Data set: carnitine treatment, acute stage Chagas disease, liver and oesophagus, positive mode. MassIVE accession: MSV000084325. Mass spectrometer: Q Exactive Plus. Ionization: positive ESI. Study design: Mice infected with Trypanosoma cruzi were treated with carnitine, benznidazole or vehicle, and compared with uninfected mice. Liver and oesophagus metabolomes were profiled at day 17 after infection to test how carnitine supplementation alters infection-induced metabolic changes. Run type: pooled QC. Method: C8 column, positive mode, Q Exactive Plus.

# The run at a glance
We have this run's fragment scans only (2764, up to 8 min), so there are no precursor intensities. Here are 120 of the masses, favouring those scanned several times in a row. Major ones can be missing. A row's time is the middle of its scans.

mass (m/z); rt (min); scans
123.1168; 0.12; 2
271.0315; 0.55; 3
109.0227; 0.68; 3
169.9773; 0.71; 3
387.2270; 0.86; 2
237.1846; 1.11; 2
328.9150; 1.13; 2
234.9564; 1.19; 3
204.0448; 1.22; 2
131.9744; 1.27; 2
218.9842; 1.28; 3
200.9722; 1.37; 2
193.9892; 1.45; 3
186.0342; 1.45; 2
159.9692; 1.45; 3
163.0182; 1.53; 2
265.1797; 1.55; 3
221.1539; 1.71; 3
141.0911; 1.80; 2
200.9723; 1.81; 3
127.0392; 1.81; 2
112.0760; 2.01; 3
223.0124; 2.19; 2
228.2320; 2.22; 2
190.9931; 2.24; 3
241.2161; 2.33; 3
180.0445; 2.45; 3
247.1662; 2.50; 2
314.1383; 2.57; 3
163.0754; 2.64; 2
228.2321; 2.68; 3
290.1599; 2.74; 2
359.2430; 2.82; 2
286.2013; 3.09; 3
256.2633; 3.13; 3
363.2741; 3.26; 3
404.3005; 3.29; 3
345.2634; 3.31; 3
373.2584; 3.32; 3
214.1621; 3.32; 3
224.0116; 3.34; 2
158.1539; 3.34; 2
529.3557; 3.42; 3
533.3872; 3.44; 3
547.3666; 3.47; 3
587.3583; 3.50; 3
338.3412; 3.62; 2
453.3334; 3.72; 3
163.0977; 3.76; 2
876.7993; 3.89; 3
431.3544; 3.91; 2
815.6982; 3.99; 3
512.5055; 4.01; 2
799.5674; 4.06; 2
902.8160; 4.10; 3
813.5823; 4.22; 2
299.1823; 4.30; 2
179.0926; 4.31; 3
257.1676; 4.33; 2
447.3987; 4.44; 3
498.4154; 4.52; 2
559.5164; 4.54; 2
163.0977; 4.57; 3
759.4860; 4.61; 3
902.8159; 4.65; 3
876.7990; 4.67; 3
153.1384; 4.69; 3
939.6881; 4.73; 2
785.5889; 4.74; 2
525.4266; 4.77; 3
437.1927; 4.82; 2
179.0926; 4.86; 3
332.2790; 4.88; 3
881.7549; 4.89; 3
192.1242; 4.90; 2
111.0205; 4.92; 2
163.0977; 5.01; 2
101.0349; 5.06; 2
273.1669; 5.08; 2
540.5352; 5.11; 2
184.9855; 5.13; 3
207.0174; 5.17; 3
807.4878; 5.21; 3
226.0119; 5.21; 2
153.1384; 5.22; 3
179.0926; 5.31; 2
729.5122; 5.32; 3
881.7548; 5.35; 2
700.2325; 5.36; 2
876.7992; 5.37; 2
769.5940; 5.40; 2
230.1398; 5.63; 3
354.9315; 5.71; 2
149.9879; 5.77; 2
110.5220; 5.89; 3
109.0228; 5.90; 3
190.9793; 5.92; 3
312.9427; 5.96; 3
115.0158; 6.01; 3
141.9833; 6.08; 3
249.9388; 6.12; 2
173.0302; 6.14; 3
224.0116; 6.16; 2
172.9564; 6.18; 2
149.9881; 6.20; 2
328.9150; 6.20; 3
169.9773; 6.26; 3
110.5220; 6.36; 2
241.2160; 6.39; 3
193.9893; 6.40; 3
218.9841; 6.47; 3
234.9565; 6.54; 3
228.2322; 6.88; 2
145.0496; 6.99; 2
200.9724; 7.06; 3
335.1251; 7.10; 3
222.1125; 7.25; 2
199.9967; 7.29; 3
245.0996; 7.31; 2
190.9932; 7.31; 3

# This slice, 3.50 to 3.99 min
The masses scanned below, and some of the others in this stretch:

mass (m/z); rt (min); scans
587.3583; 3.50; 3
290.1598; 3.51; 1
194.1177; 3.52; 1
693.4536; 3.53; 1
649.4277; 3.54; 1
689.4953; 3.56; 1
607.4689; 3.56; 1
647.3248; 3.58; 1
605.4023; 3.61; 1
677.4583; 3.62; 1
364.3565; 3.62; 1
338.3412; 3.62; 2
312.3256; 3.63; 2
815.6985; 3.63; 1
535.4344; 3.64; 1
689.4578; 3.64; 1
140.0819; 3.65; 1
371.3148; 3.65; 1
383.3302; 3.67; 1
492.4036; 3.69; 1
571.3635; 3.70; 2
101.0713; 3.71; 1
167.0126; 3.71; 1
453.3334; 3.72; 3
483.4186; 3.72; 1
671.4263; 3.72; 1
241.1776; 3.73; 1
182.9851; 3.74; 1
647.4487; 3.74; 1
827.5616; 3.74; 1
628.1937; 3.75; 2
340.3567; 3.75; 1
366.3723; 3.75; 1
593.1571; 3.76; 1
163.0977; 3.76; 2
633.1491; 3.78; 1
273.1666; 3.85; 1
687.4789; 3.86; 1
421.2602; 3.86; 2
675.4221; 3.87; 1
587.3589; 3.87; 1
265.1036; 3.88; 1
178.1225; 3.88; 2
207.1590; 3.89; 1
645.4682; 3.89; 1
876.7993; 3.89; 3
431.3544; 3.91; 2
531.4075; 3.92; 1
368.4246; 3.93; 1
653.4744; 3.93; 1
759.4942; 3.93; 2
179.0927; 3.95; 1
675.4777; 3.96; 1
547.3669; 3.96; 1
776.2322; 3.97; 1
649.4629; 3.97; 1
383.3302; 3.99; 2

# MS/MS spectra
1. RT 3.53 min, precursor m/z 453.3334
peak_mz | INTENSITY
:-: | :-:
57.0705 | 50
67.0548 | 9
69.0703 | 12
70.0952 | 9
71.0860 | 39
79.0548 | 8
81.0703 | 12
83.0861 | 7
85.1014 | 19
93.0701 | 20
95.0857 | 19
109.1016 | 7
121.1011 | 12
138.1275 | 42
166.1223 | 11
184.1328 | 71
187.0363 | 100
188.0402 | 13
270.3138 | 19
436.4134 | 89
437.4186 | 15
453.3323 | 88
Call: Fragments with one fitting formula: 138.1275 C9H16N+, 121.1011 C9H13+, 109.1016 C8H13+, 95.0857 C7H11+, 93.0701 C7H9+, 85.1014 C6H13+, 83.0861 C6H11+, 81.0703 C6H9+, 79.0548 C6H7+, 71.0860 C5H11+, 69.0703 C5H9+, 67.0548 C5H7+, 57.0705 C4H9+. No confident formula. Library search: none.

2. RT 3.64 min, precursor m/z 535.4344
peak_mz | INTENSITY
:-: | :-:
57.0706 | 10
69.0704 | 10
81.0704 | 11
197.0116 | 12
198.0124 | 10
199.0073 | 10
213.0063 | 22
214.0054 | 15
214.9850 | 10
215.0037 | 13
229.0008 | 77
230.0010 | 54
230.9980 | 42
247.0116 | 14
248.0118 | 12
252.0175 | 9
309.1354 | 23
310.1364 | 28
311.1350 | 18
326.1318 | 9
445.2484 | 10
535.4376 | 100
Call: Fragments with one fitting formula: 81.0704 C6H9+, 69.0704 C5H9+, 57.0706 C4H9+. No confident formula. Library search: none.

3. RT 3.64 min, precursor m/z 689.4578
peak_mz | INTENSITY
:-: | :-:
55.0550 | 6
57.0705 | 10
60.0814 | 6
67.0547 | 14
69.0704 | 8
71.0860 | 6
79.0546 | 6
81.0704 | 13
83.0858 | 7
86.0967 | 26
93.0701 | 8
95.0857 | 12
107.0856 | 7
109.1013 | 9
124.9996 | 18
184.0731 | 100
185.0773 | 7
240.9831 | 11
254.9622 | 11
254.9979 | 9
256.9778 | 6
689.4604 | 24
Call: Fragments with one fitting formula: 109.1013 C8H13+, 107.0856 C8H11+, 95.0857 C7H11+, 93.0701 C7H9+, 86.0967 C5H12N+, 83.0858 C6H11+, 81.0704 C6H9+, 79.0546 C6H7+, 71.0860 C5H11+, 69.0704 C5H9+, 67.0547 C5H7+, 60.0814 C3H10N+, 57.0705 C4H9+, 55.0550 C4H7+. No confident formula. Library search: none.

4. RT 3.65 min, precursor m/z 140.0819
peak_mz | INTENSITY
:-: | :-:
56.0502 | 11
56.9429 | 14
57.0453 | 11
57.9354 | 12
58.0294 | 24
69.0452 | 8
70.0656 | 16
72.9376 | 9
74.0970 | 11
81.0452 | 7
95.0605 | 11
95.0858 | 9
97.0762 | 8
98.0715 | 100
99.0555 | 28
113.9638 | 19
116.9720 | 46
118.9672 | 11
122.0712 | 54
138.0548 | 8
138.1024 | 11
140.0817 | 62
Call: C6H10N3O+; most likely C6H9N3O as [M+H]+. No structure assigned.
Assigned peaks:
140.0817 C6H10N3O+ (precursor)
122.0712 C6H8N3+ (H2O lost)
99.0555 C4H7N2O+ (C2H3N lost)
98.0715 C4H8N3+ (C2H2O lost)
97.0762 C5H9N2+ (HNCO lost)
95.0605 C5H7N2+ (CH3NO lost)
81.0452 C4H5N2+ (C2H5NO lost)
70.0656 C4H8N+ (C2H2N2O lost)
69.0452 C3H5N2+ (C3H5NO lost)
58.0294 C2H4NO+ (C4H6N2 lost)
57.0453 C2H5N2+ (C4H5NO lost)
56.0502 C3H6N+ (C3H4N2O lost)

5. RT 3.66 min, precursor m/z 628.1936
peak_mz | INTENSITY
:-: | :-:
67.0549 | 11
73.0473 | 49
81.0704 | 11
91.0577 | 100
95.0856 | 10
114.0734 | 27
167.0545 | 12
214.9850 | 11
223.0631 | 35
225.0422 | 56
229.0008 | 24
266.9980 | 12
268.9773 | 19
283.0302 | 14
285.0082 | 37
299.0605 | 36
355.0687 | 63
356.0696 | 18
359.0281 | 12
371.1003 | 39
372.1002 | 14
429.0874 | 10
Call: Reads as siloxane background ion.

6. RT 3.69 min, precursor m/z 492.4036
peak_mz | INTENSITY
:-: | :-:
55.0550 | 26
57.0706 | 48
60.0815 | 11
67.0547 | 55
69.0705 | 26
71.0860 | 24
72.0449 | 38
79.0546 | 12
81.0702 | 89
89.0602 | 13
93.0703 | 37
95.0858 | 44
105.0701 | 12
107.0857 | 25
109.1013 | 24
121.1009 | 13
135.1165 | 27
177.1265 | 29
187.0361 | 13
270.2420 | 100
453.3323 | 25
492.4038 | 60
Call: Ion formula probably C30H54NO4+.
Assigned peaks:
492.4038 C30H54NO4+ (precursor)
270.2420 C16H32NO2+
177.1265 C12H17O+
135.1165 C10H15+
121.1009 C9H13+
109.1013 C8H13+
107.0857 C8H11+
105.0701 C8H9+
95.0858 C7H11+
93.0703 C7H9+
81.0702 C6H9+
79.0546 C6H7+
72.0449 C3H6NO+
71.0860 C5H11+
69.0705 C5H9+
67.0547 C5H7+
60.0815 C3H10N+
57.0706 C4H9+
55.0550 C4H7+

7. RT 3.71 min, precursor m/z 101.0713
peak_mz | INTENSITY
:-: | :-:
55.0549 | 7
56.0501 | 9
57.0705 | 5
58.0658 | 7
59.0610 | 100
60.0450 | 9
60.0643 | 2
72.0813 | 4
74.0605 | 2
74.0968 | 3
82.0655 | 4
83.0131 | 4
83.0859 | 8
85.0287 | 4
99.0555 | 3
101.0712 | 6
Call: C4H9N2O+; most likely C4H8N2O as [M+H]+. No structure assigned.
Assigned peaks:
101.0712 C4H9N2O+ (precursor)
60.0450 C2H6NO+ (C2H3N lost)
59.0610 C2H7N2+ (C2H2O lost)
58.0658 C3H8N+ (HNCO lost)
56.0501 C3H6N+ (CH3NO lost)

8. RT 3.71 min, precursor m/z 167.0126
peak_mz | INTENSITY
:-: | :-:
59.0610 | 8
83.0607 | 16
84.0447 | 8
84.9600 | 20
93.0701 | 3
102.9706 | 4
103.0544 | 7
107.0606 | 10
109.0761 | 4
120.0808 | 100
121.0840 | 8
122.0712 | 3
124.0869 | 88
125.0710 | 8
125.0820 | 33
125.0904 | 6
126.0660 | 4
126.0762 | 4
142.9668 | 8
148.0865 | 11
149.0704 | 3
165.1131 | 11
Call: Fragments with one fitting formula: 59.0610 C2H7N2+. No confident formula. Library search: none.

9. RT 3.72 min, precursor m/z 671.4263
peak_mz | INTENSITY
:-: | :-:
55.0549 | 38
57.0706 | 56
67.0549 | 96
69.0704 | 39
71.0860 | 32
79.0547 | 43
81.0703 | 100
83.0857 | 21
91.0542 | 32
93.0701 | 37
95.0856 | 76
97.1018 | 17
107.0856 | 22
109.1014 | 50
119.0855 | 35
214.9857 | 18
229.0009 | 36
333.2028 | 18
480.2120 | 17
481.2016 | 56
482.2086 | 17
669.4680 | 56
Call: Fragments with one fitting formula: 119.0855 C9H11+, 109.1014 C8H13+, 107.0856 C8H11+, 97.1018 C7H13+, 95.0856 C7H11+, 93.0701 C7H9+, 91.0542 C7H7+, 83.0857 C6H11+, 81.0703 C6H9+, 79.0547 C6H7+, 71.0860 C5H11+, 69.0704 C5H9+, 67.0549 C5H7+, 57.0706 C4H9+, 55.0549 C4H7+. Possible markers: 91.0542 (benzyl or tropylium). Ranked ion formulas (unconfirmed): C38H59N2O8+ 0.09. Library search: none.

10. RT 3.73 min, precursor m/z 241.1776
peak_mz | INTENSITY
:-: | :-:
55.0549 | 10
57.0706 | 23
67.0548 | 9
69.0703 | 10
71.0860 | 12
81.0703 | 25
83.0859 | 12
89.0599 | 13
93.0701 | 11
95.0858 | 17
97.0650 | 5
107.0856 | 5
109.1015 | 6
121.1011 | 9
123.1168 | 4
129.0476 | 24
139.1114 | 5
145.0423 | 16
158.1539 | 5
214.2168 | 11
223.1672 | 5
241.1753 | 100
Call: Losses from the precursor: H2O to 223.1672. Fragments with one fitting formula: 89.0599 C4H9O2+, 71.0860 C5H11+, 57.0706 C4H9+. Possible markers: 89.0599 (polyethylene glycol unit). No confident formula. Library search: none.

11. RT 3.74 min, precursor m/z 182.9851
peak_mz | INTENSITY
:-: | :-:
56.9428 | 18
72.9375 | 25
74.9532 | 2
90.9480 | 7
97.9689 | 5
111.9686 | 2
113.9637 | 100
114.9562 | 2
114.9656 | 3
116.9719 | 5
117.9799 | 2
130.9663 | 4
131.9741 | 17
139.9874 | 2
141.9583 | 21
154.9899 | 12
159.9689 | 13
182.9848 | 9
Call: Reads as inorganic or metal-containing ion.

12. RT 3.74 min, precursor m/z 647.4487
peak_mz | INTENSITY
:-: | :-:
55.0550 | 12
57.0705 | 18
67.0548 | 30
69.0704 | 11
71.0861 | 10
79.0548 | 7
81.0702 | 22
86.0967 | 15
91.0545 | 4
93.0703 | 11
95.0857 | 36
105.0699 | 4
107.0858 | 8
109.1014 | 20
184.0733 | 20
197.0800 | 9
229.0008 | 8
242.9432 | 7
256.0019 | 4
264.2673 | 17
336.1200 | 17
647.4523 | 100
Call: Fragments with one fitting formula: 109.1014 C8H13+, 107.0858 C8H11+, 105.0699 C8H9+, 95.0857 C7H11+, 93.0703 C7H9+, 91.0545 C7H7+, 86.0967 C5H12N+, 81.0702 C6H9+, 79.0548 C6H7+, 71.0861 C5H11+, 69.0704 C5H9+, 67.0548 C5H7+, 57.0705 C4H9+. No confident formula. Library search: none.

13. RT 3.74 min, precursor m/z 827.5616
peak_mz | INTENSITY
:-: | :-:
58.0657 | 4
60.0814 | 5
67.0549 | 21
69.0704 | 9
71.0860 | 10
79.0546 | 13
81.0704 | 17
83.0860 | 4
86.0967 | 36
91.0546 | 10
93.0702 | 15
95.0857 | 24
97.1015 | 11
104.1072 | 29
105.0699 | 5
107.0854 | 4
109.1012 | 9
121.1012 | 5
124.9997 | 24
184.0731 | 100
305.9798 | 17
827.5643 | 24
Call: Fragments with one fitting formula: 109.1012 C8H13+, 104.1072 C5H14NO+, 97.1015 C7H13+, 95.0857 C7H11+, 93.0702 C7H9+, 91.0546 C7H7+, 86.0967 C5H12N+, 81.0704 C6H9+, 79.0546 C6H7+, 71.0860 C5H11+, 69.0704 C5H9+, 67.0549 C5H7+. Possible markers: 104.1072 (choline). No confident formula. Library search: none.

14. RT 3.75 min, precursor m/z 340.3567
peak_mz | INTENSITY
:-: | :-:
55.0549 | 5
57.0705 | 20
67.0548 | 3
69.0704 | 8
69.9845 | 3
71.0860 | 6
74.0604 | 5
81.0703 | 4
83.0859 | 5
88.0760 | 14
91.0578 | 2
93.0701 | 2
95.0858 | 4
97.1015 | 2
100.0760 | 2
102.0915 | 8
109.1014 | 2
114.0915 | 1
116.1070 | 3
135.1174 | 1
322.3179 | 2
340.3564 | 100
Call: [M+H]+ of C22H45NO; a weak lead is Docosanamide, CCCCCCCCCCCCCCCCCCCCCC(N)=O or something close to it. Class: Fatty Acyls.
Assigned peaks:
340.3564 C22H46NO+ (precursor)
135.1174 C10H15+
116.1070 C6H14NO+
114.0915 C6H12NO+
109.1014 C8H13+
102.0915 C5H12NO+
100.0760 C5H10NO+
97.1015 C7H13+
95.0858 C7H11+
93.0701 C7H9+
88.0760 C4H10NO+
83.0859 C6H11+
81.0703 C6H9+
74.0604 C3H8NO+
71.0860 C5H11+
69.0704 C5H9+
67.0548 C5H7+
57.0705 C4H9+
55.0549 C4H7+

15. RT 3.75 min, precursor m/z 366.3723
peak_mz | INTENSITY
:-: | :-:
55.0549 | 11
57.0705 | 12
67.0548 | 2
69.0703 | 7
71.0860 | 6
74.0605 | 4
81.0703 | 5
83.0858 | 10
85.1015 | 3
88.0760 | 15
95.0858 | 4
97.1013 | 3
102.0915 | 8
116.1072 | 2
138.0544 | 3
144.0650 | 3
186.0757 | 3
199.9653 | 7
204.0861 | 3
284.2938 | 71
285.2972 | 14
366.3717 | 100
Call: [M+H]+ of C24H47NO; a weak lead is N-cyclohexyloctadecanamide, CCCCCCCCCCCCCCCCCC(=O)NC1CCCCC1 or something close to it.
Assigned peaks:
366.3717 C24H48NO+ (precursor)
284.2938 C18H38NO+ (C6H10 lost)
102.0915 C5H12NO+
97.1013 C7H13+
95.0858 C7H11+
88.0760 C4H10NO+
83.0858 C6H11+
81.0703 C6H9+
74.0605 C3H8NO+
71.0860 C5H11+
69.0703 C5H9+
57.0705 C4H9+
55.0549 C4H7+

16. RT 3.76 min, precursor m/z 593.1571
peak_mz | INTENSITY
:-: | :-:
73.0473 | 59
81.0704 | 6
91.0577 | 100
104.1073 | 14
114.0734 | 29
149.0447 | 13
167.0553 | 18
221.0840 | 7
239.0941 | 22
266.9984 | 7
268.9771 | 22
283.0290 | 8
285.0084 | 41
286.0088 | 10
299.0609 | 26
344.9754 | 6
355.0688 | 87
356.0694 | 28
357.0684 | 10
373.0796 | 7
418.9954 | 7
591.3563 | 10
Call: Reads as siloxane background ion.

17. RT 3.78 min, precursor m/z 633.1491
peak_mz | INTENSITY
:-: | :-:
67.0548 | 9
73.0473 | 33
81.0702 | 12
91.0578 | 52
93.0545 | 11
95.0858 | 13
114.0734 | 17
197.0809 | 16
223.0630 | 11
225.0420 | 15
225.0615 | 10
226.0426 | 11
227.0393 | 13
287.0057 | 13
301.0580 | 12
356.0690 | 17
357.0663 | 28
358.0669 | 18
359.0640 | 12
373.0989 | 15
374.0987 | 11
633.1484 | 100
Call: Fragments with one fitting formula: 95.0858 C7H11+, 93.0545 C3H9O3+, 81.0702 C6H9+, 67.0548 C5H7+. No confident formula. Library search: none.

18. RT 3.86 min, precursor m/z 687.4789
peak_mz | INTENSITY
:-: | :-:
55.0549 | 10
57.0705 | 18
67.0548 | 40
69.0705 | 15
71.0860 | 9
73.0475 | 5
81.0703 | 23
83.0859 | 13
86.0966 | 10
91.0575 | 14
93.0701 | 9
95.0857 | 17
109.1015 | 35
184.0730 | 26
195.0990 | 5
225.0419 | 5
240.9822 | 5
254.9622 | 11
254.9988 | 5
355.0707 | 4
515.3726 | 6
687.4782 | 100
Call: Fragments with one fitting formula: 109.1015 C8H13+, 95.0857 C7H11+, 93.0701 C7H9+, 86.0966 C5H12N+, 83.0859 C6H11+, 81.0703 C6H9+, 71.0860 C5H11+, 69.0705 C5H9+, 67.0548 C5H7+, 57.0705 C4H9+, 55.0549 C4H7+. No confident formula. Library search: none.

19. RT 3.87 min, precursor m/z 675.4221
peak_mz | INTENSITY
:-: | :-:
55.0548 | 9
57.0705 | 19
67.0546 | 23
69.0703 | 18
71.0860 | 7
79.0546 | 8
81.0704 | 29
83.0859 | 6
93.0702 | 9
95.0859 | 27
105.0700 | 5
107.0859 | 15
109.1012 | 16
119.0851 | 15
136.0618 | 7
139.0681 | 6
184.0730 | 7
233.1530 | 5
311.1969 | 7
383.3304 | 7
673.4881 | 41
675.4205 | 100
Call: Fragments with one fitting formula: 136.0618 C5H6N5+, 119.0851 C9H11+, 109.1012 C8H13+, 107.0859 C8H11+, 105.0700 C8H9+, 95.0859 C7H11+, 93.0702 C7H9+, 83.0859 C6H11+, 81.0704 C6H9+, 79.0546 C6H7+, 71.0860 C5H11+, 69.0703 C5H9+, 67.0546 C5H7+, 57.0705 C4H9+, 55.0548 C4H7+. Possible markers: 136.0618 (protonated adenine). No confident formula. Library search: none.

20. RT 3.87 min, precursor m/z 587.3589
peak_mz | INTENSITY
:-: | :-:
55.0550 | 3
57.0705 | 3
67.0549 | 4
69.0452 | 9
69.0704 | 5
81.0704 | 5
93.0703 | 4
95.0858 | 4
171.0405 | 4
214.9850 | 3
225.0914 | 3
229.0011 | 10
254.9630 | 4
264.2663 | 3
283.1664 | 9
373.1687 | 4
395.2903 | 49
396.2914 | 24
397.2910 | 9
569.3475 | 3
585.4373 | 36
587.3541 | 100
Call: Fragments with one fitting formula: 95.0858 C7H11+, 93.0703 C7H9+, 81.0704 C6H9+, 69.0704 C5H9+, 69.0452 C3H5N2+, 67.0549 C5H7+, 57.0705 C4H9+, 55.0550 C4H7+. No confident formula. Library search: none.

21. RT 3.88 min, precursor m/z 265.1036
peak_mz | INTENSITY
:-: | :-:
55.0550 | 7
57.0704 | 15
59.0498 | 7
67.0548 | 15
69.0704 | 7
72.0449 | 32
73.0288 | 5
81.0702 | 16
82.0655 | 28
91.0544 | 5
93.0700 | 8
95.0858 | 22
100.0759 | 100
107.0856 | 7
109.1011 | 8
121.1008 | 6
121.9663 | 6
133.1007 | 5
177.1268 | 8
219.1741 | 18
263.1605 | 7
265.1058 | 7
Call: Fragments with one fitting formula: 121.1008 C9H13+, 109.1011 C8H13+, 107.0856 C8H11+, 100.0759 C5H10NO+, 95.0858 C7H11+, 93.0700 C7H9+, 81.0702 C6H9+, 72.0449 C3H6NO+, 69.0704 C5H9+, 67.0548 C5H7+, 59.0498 C3H7O+, 57.0704 C4H9+, 55.0550 C4H7+. Ranked ion formulas (unconfirmed): C10H21N2O2S2+ 0.41; C9H17N2O7+ 0.12. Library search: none.

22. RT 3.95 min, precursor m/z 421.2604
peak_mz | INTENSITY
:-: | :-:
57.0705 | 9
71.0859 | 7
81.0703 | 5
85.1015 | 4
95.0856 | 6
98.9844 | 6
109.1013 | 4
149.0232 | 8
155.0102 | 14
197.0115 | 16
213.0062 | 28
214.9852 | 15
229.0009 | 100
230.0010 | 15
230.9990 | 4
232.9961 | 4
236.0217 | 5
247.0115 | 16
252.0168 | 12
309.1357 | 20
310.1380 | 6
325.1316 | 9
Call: Fragments with one fitting formula: 95.0856 C7H11+, 81.0703 C6H9+, 71.0859 C5H11+, 57.0705 C4H9+. No confident formula. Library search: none.

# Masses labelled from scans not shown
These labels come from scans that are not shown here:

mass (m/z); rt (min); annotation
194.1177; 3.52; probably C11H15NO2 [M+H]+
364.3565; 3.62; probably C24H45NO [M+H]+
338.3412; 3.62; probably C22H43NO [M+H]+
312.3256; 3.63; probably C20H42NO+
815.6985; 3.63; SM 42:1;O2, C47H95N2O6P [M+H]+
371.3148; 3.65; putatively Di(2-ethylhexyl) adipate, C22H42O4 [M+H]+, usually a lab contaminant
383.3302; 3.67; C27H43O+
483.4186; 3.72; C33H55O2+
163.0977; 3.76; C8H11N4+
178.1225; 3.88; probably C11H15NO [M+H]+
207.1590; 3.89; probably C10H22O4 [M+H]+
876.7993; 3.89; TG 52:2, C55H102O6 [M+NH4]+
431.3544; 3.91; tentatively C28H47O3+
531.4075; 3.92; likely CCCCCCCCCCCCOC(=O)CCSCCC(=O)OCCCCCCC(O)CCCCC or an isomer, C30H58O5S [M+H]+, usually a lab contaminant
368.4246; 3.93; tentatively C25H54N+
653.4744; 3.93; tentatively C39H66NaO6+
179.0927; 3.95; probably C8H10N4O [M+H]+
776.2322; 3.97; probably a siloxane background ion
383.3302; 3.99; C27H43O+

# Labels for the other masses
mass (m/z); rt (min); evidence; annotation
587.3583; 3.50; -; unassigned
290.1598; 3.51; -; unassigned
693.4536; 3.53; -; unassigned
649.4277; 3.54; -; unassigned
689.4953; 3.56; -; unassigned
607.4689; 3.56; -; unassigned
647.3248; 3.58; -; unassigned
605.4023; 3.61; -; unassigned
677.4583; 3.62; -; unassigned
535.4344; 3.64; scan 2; unassigned
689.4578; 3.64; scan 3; unassigned
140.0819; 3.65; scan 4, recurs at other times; probably C6H9N3O [M+H]+ (perhaps background, or a peak's tail)
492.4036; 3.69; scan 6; tentatively C30H54NO4+
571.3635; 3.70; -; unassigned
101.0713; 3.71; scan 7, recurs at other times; probably C4H8N2O [M+H]+ (perhaps background, or a peak's tail)
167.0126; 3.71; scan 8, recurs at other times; unassigned (perhaps background, or a peak's tail)
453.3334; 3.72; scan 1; unassigned
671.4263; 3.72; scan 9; unassigned
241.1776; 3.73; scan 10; unassigned
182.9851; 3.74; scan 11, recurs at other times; probably an inorganic or metal-containing ion (perhaps background, or a peak's tail)
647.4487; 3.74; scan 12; unassigned
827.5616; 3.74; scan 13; unassigned
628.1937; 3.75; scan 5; probably a siloxane background ion
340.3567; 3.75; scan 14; tentatively Docosanamide or an isomer, C22H45NO [M+H]+, usually a lab contaminant
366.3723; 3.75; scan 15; tentatively N-cyclohexyloctadecanamide or an isomer, C24H47NO [M+H]+, usually a lab contaminant
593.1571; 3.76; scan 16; probably a siloxane background ion
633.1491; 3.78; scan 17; unassigned
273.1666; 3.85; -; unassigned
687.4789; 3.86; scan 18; unassigned
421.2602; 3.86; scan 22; unassigned
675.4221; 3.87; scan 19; unassigned
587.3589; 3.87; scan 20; unassigned
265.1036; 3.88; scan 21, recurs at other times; unassigned (perhaps background, or a peak's tail)
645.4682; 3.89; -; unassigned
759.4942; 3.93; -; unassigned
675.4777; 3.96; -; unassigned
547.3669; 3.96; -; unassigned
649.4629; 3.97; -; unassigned